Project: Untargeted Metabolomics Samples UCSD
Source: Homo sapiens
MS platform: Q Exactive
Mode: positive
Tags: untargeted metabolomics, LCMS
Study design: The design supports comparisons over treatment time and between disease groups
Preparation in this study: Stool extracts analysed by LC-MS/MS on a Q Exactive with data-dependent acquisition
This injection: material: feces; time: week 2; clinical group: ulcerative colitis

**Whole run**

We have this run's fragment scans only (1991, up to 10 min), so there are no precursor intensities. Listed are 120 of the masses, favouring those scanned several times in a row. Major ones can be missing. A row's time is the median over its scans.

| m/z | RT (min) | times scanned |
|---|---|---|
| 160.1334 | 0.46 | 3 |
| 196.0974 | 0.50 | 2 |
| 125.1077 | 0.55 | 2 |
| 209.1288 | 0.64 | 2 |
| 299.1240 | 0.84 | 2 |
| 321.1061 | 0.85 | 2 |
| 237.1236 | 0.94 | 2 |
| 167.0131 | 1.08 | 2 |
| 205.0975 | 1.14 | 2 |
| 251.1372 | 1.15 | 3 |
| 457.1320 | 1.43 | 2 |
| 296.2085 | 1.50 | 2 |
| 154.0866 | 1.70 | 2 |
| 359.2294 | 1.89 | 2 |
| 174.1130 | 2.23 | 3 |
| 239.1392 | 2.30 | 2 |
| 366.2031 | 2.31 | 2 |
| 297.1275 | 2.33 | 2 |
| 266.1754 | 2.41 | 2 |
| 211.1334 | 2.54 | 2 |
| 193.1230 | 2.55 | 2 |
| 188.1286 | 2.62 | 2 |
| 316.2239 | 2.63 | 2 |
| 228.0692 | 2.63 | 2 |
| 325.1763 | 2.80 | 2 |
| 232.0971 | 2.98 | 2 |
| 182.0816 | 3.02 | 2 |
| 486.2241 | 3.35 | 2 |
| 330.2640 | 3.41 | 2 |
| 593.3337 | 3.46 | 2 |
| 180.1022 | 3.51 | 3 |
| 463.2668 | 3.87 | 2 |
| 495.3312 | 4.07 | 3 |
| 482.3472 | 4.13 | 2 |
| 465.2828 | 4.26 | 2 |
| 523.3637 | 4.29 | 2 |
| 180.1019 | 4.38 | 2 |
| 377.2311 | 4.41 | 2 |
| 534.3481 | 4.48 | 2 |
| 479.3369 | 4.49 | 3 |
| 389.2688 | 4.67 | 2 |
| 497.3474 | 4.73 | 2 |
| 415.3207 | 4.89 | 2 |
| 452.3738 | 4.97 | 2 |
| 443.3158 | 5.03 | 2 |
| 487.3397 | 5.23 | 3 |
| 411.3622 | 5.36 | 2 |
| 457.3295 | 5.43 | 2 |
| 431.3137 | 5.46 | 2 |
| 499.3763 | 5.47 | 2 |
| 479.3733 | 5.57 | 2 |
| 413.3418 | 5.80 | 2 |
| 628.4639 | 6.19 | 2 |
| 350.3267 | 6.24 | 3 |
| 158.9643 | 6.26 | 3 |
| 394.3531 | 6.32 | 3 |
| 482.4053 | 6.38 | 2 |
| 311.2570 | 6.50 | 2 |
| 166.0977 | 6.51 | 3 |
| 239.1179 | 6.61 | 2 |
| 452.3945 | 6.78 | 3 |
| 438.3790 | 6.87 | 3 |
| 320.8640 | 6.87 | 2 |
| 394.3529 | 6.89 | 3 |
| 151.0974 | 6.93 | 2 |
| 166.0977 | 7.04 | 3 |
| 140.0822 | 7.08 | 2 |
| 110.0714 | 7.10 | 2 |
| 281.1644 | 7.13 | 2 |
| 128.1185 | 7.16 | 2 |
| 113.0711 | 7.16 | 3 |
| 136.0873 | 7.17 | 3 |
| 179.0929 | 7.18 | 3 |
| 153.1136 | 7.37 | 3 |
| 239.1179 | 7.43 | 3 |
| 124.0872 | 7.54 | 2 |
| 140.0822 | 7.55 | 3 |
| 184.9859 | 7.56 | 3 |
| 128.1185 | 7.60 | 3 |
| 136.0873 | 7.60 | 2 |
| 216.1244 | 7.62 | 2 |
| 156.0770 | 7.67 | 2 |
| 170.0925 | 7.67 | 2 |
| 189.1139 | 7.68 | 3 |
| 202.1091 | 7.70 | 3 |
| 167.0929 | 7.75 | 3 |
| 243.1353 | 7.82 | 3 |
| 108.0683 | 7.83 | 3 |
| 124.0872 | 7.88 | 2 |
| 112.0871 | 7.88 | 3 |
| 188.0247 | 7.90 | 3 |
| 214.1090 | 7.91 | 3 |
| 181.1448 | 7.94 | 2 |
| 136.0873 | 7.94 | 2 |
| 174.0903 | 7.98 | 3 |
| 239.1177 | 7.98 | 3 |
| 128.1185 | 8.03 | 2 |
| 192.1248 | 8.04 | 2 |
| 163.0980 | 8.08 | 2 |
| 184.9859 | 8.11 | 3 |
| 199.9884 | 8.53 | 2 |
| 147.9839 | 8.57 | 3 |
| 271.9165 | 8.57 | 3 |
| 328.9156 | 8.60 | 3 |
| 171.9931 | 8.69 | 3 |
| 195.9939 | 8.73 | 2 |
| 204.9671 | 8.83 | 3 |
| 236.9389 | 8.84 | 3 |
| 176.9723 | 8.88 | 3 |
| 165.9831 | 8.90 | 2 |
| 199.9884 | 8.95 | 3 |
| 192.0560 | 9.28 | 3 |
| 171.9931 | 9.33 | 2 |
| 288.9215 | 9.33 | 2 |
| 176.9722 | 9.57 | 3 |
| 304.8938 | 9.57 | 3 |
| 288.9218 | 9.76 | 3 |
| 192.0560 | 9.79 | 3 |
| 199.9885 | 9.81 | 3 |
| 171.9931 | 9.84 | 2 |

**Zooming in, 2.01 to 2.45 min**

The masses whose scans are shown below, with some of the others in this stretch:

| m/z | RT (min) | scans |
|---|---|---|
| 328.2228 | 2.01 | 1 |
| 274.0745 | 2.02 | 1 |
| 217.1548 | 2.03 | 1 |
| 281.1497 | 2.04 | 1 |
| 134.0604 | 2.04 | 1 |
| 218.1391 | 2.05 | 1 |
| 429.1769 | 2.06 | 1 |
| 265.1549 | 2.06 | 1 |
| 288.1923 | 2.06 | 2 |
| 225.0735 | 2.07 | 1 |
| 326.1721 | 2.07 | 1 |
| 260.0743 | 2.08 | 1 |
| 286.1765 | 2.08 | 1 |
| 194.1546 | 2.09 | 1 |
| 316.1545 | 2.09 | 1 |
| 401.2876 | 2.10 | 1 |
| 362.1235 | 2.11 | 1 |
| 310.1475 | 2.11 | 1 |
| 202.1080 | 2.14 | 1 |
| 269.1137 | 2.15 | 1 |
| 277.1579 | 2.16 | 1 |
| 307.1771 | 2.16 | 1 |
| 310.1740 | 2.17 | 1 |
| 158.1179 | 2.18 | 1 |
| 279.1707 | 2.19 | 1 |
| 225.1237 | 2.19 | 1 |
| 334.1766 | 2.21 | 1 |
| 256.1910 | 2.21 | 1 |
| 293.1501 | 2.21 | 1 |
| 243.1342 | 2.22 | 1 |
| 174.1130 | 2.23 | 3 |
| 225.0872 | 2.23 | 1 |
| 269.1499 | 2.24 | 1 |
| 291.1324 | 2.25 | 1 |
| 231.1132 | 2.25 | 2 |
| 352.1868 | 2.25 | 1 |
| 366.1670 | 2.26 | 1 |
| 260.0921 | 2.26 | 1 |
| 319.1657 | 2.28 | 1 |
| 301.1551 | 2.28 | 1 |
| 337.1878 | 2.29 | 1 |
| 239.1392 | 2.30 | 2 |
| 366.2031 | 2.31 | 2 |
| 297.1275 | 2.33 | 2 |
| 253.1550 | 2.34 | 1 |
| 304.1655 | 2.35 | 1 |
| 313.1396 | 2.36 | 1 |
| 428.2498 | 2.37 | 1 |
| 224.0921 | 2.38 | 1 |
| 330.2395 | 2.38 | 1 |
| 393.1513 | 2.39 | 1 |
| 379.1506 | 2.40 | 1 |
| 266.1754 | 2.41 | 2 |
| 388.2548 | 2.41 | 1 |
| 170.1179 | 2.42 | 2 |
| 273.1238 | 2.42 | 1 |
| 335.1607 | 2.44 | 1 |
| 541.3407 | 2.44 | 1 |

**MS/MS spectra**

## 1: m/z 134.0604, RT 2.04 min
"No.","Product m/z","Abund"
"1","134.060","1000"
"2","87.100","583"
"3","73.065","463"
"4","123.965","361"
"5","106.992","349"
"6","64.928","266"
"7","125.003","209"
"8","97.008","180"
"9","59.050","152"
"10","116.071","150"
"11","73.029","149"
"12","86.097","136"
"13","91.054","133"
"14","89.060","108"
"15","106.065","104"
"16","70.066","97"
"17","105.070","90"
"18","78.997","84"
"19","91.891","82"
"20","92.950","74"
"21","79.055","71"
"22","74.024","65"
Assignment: Tentative composition C8H8NO+. This spectrum alone may not be enough to confirm it. Some main peaks are unassigned, so the spectrum may be mixed.

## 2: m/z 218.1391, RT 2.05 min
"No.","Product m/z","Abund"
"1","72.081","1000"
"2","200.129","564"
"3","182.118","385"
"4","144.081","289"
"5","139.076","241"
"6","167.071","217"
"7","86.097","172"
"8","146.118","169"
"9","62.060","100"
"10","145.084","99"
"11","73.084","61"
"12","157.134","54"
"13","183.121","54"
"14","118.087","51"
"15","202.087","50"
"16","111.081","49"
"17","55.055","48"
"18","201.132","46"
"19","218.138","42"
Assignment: Composition C10H20NO4+; not identified further. (p = 1.00).
Fragment ions:
- 218.138 C10H20NO4+ (precursor)
- 200.129 C10H18NO3+ (H2O lost)
- 182.118 C10H16NO2+ (2 H2O lost)
- 146.118 C7H16NO2+ (C3H4O2 lost)
- 139.076 C8H11O2+
- 118.087 C5H12NO2+
- 111.081 C7H11O+
- 86.097 C5H12N+
- 72.081 C4H10N+
- 62.060 C2H8NO+
- 55.055 C4H7+

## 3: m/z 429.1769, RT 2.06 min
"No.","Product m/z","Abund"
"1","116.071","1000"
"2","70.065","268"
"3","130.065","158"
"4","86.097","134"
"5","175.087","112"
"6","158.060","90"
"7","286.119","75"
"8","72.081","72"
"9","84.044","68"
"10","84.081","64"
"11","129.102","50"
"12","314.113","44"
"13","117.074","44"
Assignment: Tentative composition C21H25N4O6+. (p = 0.69).
Fragment ions:
- 314.113 C16H16N3O4+
- 286.119 C15H16N3O3+
- 175.087 C10H11N2O+
- 158.060 C10H8NO+
- 130.065 C9H8N+
- 129.102 C6H13N2O+
- 116.071 C5H10NO2+
- 86.097 C5H12N+
- 84.081 C5H10N+
- 84.044 C4H6NO+
- 72.081 C4H10N+
- 70.065 C4H8N+

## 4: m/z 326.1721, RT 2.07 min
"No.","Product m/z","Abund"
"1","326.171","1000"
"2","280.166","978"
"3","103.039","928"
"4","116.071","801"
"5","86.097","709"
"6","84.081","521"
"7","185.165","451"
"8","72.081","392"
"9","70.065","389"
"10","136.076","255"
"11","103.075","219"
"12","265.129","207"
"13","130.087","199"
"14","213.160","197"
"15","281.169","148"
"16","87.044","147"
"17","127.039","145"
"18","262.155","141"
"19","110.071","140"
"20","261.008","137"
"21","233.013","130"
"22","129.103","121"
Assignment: Losses from the precursor: CH2O2 to 280.166, CH2O2 + H2O to 262.155. Formula candidates: C15H24N3O5+, score 0.78. Top candidate: [M+H]+ of C15H23N3O5. Under C15H24N3O5+: assigned ions: 280.166 C14H22N3O3+, 262.155 C14H20N3O2+, 213.160 C11H21N2O2+, 185.165 C10H21N2O+, 136.076 C8H10NO+, 130.087 C6H12NO2+, 129.103 C6H13N2O+, 127.039 C6H7O3+, 116.071 C5H10NO2+, 110.071 C5H8N3+, 103.075 C5H11O2+, 103.039 C4H7O3+, 87.044 C4H7O2+, 86.097 C5H12N+, 84.081 C5H10N+, 72.081 C4H10N+, 70.065 C4H8N+.

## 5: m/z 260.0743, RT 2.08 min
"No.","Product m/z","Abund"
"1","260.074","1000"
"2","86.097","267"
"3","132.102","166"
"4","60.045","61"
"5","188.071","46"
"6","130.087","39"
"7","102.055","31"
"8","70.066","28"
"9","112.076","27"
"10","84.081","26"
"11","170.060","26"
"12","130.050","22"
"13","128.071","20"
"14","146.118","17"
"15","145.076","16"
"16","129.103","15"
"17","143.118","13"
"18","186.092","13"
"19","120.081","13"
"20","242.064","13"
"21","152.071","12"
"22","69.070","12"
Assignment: Tentative composition C14H14NO2S+. This spectrum alone may not be enough to confirm it.

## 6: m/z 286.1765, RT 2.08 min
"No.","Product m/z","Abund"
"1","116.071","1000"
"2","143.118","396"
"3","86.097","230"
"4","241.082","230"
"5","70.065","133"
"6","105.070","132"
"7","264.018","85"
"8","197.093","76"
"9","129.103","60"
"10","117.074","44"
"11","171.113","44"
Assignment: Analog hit: Valylproline | CC(C)C(N)C(=O)N1CCCC1C(=O)O | [M+H]+ | delta +71.0371 | +C3H5NO. So [M+H]+ of C13H23N3O4. Treat the relationship as a lead only.
Fragment ions:
- 197.093 C9H13N2O3+ (C4H11NO lost)
- 143.118 C7H15N2O+
- 129.103 C6H13N2O+
- 116.071 C5H10NO2+
- 86.097 C5H12N+
- 70.065 C4H8N+

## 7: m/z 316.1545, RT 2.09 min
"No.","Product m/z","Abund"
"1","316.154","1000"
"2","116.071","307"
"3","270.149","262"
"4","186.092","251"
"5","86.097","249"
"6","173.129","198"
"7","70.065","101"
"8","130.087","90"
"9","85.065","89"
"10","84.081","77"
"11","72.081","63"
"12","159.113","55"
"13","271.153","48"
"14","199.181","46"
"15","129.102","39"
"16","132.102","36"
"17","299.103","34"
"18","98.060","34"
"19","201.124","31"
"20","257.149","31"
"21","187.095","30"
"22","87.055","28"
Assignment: Composition C18H22NO4+; not identified further. (p = 0.99).
Fragment ions:
- 316.154 C18H22NO4+ (precursor)
- 270.149 C17H20NO2+ (CH2O2 lost)
- 186.092 C12H12NO+
- 132.102 C6H14NO2+
- 130.087 C6H12NO2+
- 116.071 C5H10NO2+
- 98.060 C5H8NO+
- 86.097 C5H12N+
- 85.065 C5H9O+
- 84.081 C5H10N+
- 72.081 C4H10N+
- 70.065 C4H8N+

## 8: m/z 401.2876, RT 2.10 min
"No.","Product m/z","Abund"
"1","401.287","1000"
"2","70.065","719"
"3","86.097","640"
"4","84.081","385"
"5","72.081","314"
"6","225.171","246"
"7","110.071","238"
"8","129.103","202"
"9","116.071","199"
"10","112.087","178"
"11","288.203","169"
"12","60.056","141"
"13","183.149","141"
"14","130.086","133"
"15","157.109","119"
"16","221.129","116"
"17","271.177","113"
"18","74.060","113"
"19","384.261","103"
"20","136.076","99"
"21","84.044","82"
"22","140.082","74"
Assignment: isoleucylleucylarginine, CCC(C)C(N)C(=O)NC(CC(C)C)C(=O)NC(CCCN=C(N)N)C(=O)O or a close isomer (C18H36N6O4, [M+H]+). (p = 0.91).
Fragment ions:
- 401.287 C18H37N6O4+ (precursor)
- 384.261 C18H34N5O4+ (NH3 lost)
- 288.203 C12H26N5O3+
- 271.177 C12H23N4O3+
- 225.171 C11H21N4O+
- 183.149 C10H19N2O+
- 157.109 C6H13N4O+
- 140.082 C6H10N3O+
- 136.076 C8H10NO+
- 130.086 C6H12NO2+
- 129.103 C6H13N2O+
- 116.071 C5H10NO2+
- 112.087 C5H10N3+
- 110.071 C5H8N3+
- 86.097 C5H12N+
- 84.081 C5H10N+
- 84.044 C4H6NO+
- 74.060 C3H8NO+
- 72.081 C4H10N+
- 70.065 C4H8N+

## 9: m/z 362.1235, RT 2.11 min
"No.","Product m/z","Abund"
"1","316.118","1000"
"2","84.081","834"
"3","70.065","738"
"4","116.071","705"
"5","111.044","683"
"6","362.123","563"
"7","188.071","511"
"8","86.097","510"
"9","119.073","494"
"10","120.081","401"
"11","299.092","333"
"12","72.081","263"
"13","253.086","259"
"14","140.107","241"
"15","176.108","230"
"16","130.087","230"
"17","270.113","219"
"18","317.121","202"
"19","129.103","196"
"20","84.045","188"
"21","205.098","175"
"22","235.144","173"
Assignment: Composition C18H20NO7+; not identified further. (p = 0.98).
Fragment ions:
- 362.123 C18H20NO7+ (precursor)
- 316.118 C17H18NO5+ (CH2O2 lost)
- 299.092 C17H15O5+ (CH5NO2 lost)
- 270.113 C16H16NO3+ (C2H4O4 lost)
- 253.086 C16H13O3+
- 188.071 C11H10NO2+
- 176.108 C11H14NO+
- 140.107 C8H14NO+
- 130.087 C6H12NO2+
- 120.081 C8H10N+
- 119.073 C8H9N+•
- 116.071 C5H10NO2+
- 111.044 C6H7O2+
- 86.097 C5H12N+
- 84.081 C5H10N+
- 84.045 C4H6NO+
- 72.081 C4H10N+
- 70.065 C4H8N+

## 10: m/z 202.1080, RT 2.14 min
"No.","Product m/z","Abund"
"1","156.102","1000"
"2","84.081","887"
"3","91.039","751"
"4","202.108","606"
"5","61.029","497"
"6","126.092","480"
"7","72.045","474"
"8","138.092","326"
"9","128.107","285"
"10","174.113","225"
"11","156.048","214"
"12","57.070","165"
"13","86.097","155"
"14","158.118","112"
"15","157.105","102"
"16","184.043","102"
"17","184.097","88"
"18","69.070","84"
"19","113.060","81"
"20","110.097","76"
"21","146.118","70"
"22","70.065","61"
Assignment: Composition C9H16NO4+; not identified further. (p = 0.97).
Fragment ions:
- 202.108 C9H16NO4+ (precursor)
- 184.097 C9H14NO3+ (H2O lost)
- 174.113 C8H16NO3+ (CO lost)
- 158.118 C8H16NO2+ (CO2 lost)
- 156.102 C8H14NO2+ (CH2O2 lost)
- 146.118 C7H16NO2+ (C2O2 lost)
- 138.092 C8H12NO+ (CH2O2 + H2O lost)
- 128.107 C7H14NO+ (C2H2O3 lost)
- 126.092 C7H12NO+ (C2H4O3 lost)
- 113.060 C6H9O2+ (C3H7NO2 lost)
- 110.097 C7H12N+ (C2H4O4 lost)
- 91.039 C3H7O3+
- 86.097 C5H12N+
- 84.081 C5H10N+
- 72.045 C3H6NO+
- 70.065 C4H8N+
- 69.070 C5H9+
- 61.029 C2H5O2+
- 57.070 C4H9+

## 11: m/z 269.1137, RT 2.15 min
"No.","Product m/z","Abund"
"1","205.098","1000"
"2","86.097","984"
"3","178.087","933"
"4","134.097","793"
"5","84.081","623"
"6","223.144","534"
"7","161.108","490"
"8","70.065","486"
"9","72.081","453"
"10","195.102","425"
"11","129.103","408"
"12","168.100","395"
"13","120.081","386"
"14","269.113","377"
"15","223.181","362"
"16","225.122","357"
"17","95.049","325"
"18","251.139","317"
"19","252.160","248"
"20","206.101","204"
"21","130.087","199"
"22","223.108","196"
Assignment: Likely formula C12H16N2O5 ([M+H]+, ion C12H17N2O5+). (p = 0.72).
Fragment ions:
- 269.113 C12H17N2O5+ (precursor)
- 223.108 C11H15N2O3+ (CH2O2 lost)
- 205.098 C11H13N2O2+ (CH2O2 + H2O lost)
- 195.102 C11H15O3+ (CH2N2O2 lost)
- 178.087 C10H12NO2+ (C2H5NO3 lost)
- 161.108 C10H13N2+
- 134.097 C9H12N+
- 130.087 C6H12NO2+
- 129.103 C6H13N2O+
- 120.081 C8H10N+
- 95.049 C6H7O+
- 86.097 C5H12N+
- 84.081 C5H10N+
- 72.081 C4H10N+
- 70.065 C4H8N+

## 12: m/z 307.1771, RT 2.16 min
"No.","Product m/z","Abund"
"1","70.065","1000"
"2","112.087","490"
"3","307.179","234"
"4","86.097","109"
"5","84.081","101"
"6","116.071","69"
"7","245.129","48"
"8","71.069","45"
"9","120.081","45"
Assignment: Formula candidates: C15H23N4O3+, score 0.85. Under C15H23N4O3+: peaks explained: 245.129 C14H17N2O2+, 120.081 C8H10N+, 116.071 C5H10NO2+, 112.087 C5H10N3+, 86.097 C5H12N+, 84.081 C5H10N+, 70.065 C4H8N+.

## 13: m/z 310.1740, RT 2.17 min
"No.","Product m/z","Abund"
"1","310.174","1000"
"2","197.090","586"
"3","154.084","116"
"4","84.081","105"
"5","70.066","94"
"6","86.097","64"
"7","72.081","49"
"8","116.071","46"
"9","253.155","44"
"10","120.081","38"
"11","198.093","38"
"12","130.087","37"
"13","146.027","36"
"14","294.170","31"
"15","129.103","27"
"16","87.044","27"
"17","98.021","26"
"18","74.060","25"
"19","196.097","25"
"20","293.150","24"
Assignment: Likely formula C13H25N3O4 ([M+Na]+, ion C13H25N3NaO4+). (p = 0.93).
Fragment ions:
- 310.174 C13H25N3NaO4+ (precursor)
- 253.155 C13H21N2O3+
- 197.090 C7H14N2NaO3+
- 196.097 C10H14NO3+
- 154.084 C6H13NNaO2+
- 130.087 C6H12NO2+
- 129.103 C6H13N2O+
- 120.081 C8H10N+
- 116.071 C5H10NO2+
- 98.021 C2H5NNaO2+
- 87.044 C4H7O2+
- 86.097 C5H12N+
- 84.081 C5H10N+
- 74.060 C3H8NO+
- 72.081 C4H10N+
- 70.066 C4H8N+

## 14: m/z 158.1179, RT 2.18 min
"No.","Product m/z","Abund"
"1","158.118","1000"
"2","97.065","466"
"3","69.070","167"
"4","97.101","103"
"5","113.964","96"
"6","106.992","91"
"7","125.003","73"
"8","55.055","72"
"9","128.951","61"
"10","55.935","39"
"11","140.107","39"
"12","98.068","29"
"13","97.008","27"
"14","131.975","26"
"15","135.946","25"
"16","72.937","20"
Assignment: Composition C8H16NO2+; not identified further. (p = 1.00).
Fragment ions:
- 158.118 C8H16NO2+ (precursor)
- 140.107 C8H14NO+ (H2O lost)
- 97.101 C7H13+ (CH3NO2 lost)
- 97.065 C6H9O+ (C2H7NO lost)
- 69.070 C5H9+ (C3H7NO2 lost)
- 55.055 C4H7+

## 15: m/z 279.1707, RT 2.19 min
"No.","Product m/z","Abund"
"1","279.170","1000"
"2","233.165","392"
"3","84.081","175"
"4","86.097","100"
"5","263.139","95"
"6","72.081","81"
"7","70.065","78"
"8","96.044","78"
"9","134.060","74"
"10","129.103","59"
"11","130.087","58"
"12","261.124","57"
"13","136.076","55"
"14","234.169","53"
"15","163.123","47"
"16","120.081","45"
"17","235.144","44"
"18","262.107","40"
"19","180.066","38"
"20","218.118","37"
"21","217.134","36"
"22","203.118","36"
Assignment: Likely formula C15H22N2O3 ([M+H]+, ion C15H23N2O3+). (p = 0.72).
Fragment ions:
- 279.170 C15H23N2O3+ (precursor)
- 263.139 C14H19N2O3+ (CH4 lost)
- 235.144 C13H19N2O2+ (C2H4O lost)
- 233.165 C14H21N2O+ (CH2O2 lost)
- 218.118 C13H16NO2+ (C2H7NO lost)
- 217.134 C13H17N2O+ (C2H6O2 lost)
- 203.118 C12H15N2O+ (C3H8O2 lost)
- 180.066 C9H10NO3+ (C6H13N lost)
- 163.123 C10H15N2+
- 136.076 C8H10NO+
- 134.060 C8H8NO+
- 130.087 C6H12NO2+
- 129.103 C6H13N2O+
- 120.081 C8H10N+
- 96.044 C5H6NO+
- 86.097 C5H12N+
- 84.081 C5H10N+
- 72.081 C4H10N+
- 70.065 C4H8N+

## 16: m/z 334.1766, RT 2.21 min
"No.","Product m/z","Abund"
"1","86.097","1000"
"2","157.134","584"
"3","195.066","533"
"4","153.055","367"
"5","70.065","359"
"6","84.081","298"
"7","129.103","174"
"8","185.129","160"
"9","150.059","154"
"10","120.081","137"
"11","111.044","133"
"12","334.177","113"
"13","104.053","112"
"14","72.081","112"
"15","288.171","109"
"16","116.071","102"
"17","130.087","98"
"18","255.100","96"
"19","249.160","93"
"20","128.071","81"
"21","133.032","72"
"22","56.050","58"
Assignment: Tentative composition C17H24N3O4+. (p = 0.64).
Fragment ions:
- 334.177 C17H24N3O4+ (precursor)
- 288.171 C16H22N3O2+ (CH2O2 lost)
- 249.160 C14H21N2O2+ (C3H3NO2 lost)
- 195.066 C10H11O4+
- 185.129 C9H17N2O2+
- 157.134 C8H17N2O+
- 153.055 C8H9O3+
- 130.087 C6H12NO2+
- 129.103 C6H13N2O+
- 128.071 C6H10NO2+
- 120.081 C8H10N+
- 116.071 C5H10NO2+
- 111.044 C6H7O2+
- 86.097 C5H12N+
- 84.081 C5H10N+
- 72.081 C4H10N+
- 70.065 C4H8N+
- 56.050 C3H6N+

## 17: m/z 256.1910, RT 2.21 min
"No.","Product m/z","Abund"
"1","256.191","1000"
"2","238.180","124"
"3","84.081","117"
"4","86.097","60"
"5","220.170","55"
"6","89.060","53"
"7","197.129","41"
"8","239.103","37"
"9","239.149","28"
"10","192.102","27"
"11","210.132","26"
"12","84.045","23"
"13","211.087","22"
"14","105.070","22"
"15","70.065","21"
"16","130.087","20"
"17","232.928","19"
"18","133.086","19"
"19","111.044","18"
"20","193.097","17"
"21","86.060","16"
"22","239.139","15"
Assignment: Composition C14H26NO3+; not identified further. (p = 0.96).
Fragment ions:
- 256.191 C14H26NO3+ (precursor)
- 238.180 C14H24NO2+ (H2O lost)
- 220.170 C14H22NO+ (2 H2O lost)
- 130.087 C6H12NO2+
- 111.044 C6H7O2+
- 105.070 C8H9+
- 86.097 C5H12N+
- 86.060 C4H8NO+
- 84.081 C5H10N+
- 84.045 C4H6NO+
- 70.065 C4H8N+

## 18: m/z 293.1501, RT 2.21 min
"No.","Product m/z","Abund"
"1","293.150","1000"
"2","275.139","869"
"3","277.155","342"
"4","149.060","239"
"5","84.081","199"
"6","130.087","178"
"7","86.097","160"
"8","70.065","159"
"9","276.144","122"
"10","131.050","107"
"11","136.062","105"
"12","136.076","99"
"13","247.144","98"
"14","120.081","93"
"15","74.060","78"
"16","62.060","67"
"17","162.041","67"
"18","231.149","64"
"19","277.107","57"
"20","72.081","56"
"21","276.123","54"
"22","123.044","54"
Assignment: Tentative composition C15H21N2O4+. (p = 0.69).
Fragment ions:
- 293.150 C15H21N2O4+ (precursor)
- 276.123 C15H18NO4+ (NH3 lost)
- 275.139 C15H19N2O3+ (H2O lost)
- 247.144 C14H19N2O2+ (CH2O2 lost)
- 231.149 C14H19N2O+ (CH2O3 lost)
- 149.060 C9H9O2+
- 136.076 C8H10NO+
- 131.050 C9H7O+
- 130.087 C6H12NO2+
- 123.044 C7H7O2+
- 120.081 C8H10N+
- 86.097 C5H12N+
- 84.081 C5H10N+
- 74.060 C3H8NO+
- 72.081 C4H10N+
- 70.065 C4H8N+
- 62.060 C2H8NO+

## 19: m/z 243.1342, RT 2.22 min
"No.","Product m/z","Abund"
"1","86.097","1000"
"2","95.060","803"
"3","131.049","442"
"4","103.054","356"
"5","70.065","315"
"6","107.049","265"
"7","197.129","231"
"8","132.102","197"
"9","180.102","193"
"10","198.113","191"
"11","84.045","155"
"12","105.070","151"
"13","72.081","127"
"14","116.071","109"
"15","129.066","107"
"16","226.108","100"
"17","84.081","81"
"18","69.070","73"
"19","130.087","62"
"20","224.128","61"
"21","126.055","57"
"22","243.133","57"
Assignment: Composition C11H19N2O4+; not identified further. (p = 1.00).
Fragment ions:
- 243.133 C11H19N2O4+ (precursor)
- 226.108 C11H16NO4+ (NH3 lost)
- 198.113 C10H16NO3+ (CH3NO lost)
- 197.129 C10H17N2O2+ (CH2O2 lost)
- 180.102 C10H14NO2+ (CH5NO2 lost)
- 132.102 C6H14NO2+
- 131.049 C9H7O+
- 130.087 C6H12NO2+
- 129.066 C5H9N2O2+
- 126.055 C6H8NO2+
- 116.071 C5H10NO2+
- 107.049 C7H7O+
- 105.070 C8H9+
- 103.054 C8H7+
- 95.060 C5H7N2+
- 86.097 C5H12N+
- 84.081 C5H10N+
- 84.045 C4H6NO+
- 72.081 C4H10N+
- 70.065 C4H8N+
- 69.070 C5H9+

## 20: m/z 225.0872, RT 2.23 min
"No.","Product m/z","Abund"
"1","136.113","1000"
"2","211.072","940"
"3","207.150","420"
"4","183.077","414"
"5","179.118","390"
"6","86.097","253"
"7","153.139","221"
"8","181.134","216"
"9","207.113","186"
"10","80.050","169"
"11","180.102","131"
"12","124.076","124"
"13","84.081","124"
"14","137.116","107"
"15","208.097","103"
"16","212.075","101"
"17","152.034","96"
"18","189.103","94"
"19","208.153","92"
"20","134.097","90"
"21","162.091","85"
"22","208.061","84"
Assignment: Composition C10H13N2O4+; not identified further. This scan alone may not settle the call.

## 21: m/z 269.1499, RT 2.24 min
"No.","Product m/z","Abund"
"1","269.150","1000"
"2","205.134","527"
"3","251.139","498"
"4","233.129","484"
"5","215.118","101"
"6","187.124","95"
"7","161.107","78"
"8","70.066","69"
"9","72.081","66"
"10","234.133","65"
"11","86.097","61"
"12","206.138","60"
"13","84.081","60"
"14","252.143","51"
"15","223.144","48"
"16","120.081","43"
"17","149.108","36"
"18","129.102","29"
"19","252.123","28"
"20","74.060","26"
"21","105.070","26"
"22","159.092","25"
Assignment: Likely formula C13H20N2O4 ([M+H]+, ion C13H21N2O4+). (p = 0.75).
Fragment ions:
- 269.150 C13H21N2O4+ (precursor)
- 252.123 C13H18NO4+ (NH3 lost)
- 251.139 C13H19N2O3+ (H2O lost)
- 233.129 C13H17N2O2+ (2 H2O lost)
- 223.144 C12H19N2O2+ (CH2O2 lost)
- 215.118 C13H15N2O+ (3 H2O lost)
- 205.134 C12H17N2O+ (CH2O2 + H2O lost)
- 187.124 C12H15N2+
- 161.107 C10H13N2+
- 159.092 C10H11N2+
- 149.108 C9H13N2+
- 129.102 C6H13N2O+
- 120.081 C8H10N+
- 105.070 C8H9+
- 86.097 C5H12N+
- 84.081 C5H10N+
- 74.060 C3H8NO+
- 72.081 C4H10N+
- 70.066 C4H8N+

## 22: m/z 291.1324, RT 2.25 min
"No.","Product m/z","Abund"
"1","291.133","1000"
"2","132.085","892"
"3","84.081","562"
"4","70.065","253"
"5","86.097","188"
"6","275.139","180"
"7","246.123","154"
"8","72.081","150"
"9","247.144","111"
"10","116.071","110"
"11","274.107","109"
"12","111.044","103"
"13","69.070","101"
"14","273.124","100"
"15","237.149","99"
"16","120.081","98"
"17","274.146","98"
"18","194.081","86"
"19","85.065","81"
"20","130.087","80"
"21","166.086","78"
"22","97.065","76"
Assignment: Comes out with scan 21, and together they fit one molecule, C13H20N2O4, as [M+H]+ there and [M+Na]+ here. The ion is then C13H20N2NaO4+.

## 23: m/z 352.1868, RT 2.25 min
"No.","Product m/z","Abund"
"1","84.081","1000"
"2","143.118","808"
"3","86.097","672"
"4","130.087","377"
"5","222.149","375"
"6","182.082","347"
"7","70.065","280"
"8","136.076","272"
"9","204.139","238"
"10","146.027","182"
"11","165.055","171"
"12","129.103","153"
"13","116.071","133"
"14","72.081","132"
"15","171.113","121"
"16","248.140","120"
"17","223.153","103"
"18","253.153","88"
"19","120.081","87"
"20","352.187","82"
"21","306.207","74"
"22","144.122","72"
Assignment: [M+H]+ of C17H25N3O5; a weak lead is Gly-Leu-Tyr, CC(C)CC(NC(=O)CN)C(=O)NC(Cc1ccc(O)cc1)C(=O)O or something close to it. (p = 0.50).
Fragment ions:
- 352.187 C17H26N3O5+ (precursor)
- 248.140 C13H18N3O2+
- 222.149 C13H20NO2+
- 204.139 C13H18NO+
- 182.082 C9H12NO3+
- 171.113 C8H15N2O2+
- 165.055 C9H9O3+
- 143.118 C7H15N2O+
- 136.076 C8H10NO+
- 130.087 C6H12NO2+
- 129.103 C6H13N2O+
- 120.081 C8H10N+
- 116.071 C5H10NO2+
- 86.097 C5H12N+
- 84.081 C5H10N+
- 72.081 C4H10N+
- 70.065 C4H8N+
Structure candidates for C17H25N3O5 [M+H]+, most likely first:
- Gly-Leu-Tyr, CC(C)CC(NC(=O)CN)C(=O)NC(Cc1ccc(O)cc1)C(=O)O 15%
- Gly-Ile-Tyr, CCC(C)C(NC(=O)CN)C(=O)NC(Cc1ccc(O)cc1)C(=O)O 11%
- not listed 74%

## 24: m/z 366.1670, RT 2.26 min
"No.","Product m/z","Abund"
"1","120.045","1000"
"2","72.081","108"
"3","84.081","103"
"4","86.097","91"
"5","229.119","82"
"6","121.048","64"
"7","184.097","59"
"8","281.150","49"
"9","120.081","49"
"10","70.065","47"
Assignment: Tentative composition C17H24N3O6+. (p = 0.51).
Fragment ions:
- 281.150 C14H21N2O4+ (C3H3NO2 lost)
- 229.119 C10H17N2O4+
- 184.097 C9H14NO3+
- 120.081 C8H10N+
- 120.045 C7H6NO+
- 86.097 C5H12N+
- 84.081 C5H10N+
- 72.081 C4H10N+
- 70.065 C4H8N+

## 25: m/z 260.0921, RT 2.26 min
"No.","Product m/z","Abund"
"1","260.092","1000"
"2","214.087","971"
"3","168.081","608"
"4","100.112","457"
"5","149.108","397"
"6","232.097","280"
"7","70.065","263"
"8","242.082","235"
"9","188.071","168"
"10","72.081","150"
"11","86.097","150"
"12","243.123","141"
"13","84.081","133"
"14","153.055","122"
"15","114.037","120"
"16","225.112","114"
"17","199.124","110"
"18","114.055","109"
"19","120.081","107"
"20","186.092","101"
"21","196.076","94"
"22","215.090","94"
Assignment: Likely formula C14H13NO4 ([M+H]+, ion C14H14NO4+). (p = 0.90).
Fragment ions:
- 260.092 C14H14NO4+ (precursor)
- 242.082 C14H12NO3+ (H2O lost)
- 232.097 C13H14NO3+ (CO lost)
- 214.087 C13H12NO2+ (CH2O2 lost)
- 196.076 C13H10NO+ (CH2O2 + H2O lost)
- 188.071 C11H10NO2+ (C3H4O2 lost)
- 186.092 C12H12NO+ (C2H2O3 lost)
- 168.081 C12H10N+ (C2H4O4 lost)
- 153.055 C8H9O3+
- 120.081 C8H10N+
- 114.055 C5H8NO2+
- 70.065 C4H8N+

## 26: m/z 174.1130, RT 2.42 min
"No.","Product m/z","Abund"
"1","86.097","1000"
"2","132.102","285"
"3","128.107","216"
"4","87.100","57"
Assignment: C8H15NO3, seen as [M+H]+. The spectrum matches N-acetyl-l-leucine, CC(=O)NC(CC(C)C)C(=O)O (MSI level 2). Stereochemistry is not determined.
Fragment ions:
- 132.102 C6H14NO2+ (C2H2O lost)
- 128.107 C7H14NO+ (CH2O2 lost)
- 86.097 C5H12N+ (C3H4O3 lost)

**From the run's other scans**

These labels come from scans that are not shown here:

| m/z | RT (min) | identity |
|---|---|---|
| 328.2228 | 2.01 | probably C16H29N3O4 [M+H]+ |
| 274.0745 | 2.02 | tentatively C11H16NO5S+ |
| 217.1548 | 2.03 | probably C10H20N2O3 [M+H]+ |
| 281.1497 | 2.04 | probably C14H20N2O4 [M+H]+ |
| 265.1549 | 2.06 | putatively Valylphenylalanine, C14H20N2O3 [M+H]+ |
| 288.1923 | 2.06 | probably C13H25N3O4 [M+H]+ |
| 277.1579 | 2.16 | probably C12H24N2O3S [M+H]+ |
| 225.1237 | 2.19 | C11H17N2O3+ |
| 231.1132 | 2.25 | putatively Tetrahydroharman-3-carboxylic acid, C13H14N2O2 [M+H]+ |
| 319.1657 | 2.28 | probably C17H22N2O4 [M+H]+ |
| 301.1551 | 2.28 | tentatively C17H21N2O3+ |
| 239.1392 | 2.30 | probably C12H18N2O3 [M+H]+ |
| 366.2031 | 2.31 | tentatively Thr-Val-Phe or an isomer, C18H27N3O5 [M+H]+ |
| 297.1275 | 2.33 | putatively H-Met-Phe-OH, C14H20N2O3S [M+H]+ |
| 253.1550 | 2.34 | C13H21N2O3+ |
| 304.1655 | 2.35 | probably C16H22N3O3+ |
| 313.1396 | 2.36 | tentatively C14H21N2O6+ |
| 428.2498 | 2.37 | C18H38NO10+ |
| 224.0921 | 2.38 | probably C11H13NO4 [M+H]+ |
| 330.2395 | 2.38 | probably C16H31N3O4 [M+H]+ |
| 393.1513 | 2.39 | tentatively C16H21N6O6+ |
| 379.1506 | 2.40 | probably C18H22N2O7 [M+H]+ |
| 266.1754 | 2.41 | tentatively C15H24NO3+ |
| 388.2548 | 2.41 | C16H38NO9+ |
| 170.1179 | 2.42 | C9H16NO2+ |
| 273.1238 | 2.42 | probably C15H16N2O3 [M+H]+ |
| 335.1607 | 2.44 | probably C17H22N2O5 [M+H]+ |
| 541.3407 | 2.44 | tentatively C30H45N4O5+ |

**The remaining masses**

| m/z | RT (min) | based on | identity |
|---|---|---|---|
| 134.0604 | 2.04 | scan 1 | tentatively C8H8NO+ (the spectrum may be mixed) |
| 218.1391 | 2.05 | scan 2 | C10H20NO4+ |
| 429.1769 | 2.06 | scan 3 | tentatively C21H25N4O6+ |
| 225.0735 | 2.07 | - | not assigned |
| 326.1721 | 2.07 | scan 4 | not assigned |
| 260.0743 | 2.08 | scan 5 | tentatively C14H14NO2S+ |
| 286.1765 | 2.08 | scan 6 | probably C13H23N3O4 [M+H]+ |
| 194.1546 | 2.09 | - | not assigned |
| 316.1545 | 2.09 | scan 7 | C18H22NO4+ |
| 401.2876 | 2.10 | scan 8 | isoleucylleucylarginine or an isomer, C18H36N6O4 [M+H]+ |
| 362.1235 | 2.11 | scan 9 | C18H20NO7+ |
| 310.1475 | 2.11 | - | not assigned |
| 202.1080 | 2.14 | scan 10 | C9H16NO4+ |
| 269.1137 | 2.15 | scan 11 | probably C12H16N2O5 [M+H]+ |
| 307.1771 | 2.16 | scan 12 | not assigned |
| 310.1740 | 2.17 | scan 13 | probably C13H25N3O4 [M+Na]+ |
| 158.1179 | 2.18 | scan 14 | C8H16NO2+ |
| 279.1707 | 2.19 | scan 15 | probably C15H22N2O3 [M+H]+ |
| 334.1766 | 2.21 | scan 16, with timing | probably [M+H-H2O]+ of the molecule that gives 352.1868 (tentatively Gly-Leu-Tyr or an isomer) |
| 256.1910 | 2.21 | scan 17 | C14H26NO3+ |
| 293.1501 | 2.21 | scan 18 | tentatively C15H21N2O4+ |
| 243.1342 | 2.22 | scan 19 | C11H19N2O4+ |
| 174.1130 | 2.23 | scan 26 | putatively N-acetyl-l-leucine or an isomer, C8H15NO3 [M+H]+ |
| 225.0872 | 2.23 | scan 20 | probably C10H13N2O4+ |
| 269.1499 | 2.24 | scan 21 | probably C13H20N2O4 [M+H]+ |
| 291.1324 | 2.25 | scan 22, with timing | probably [M+Na]+ of the molecule that gives 269.1499 (C13H20N2O4) |
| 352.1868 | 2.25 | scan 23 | tentatively Gly-Leu-Tyr or an isomer, C17H25N3O5 [M+H]+ |
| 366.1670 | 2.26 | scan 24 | tentatively C17H24N3O6+ |
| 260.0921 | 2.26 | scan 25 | probably C14H13NO4 [M+H]+ |
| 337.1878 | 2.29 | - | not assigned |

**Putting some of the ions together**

- At 2.24 min, 2 masses probably come from one molecule, C13H20N2O4: 269.1499 [M+H]+ and 291.1324 [M+Na]+.
- At 2.25 min, 2 masses probably come from one molecule, tentatively Gly-Leu-Tyr or an isomer (C17H25N3O5): 352.1868 [M+H]+ and 334.1766 [M+H-H2O]+.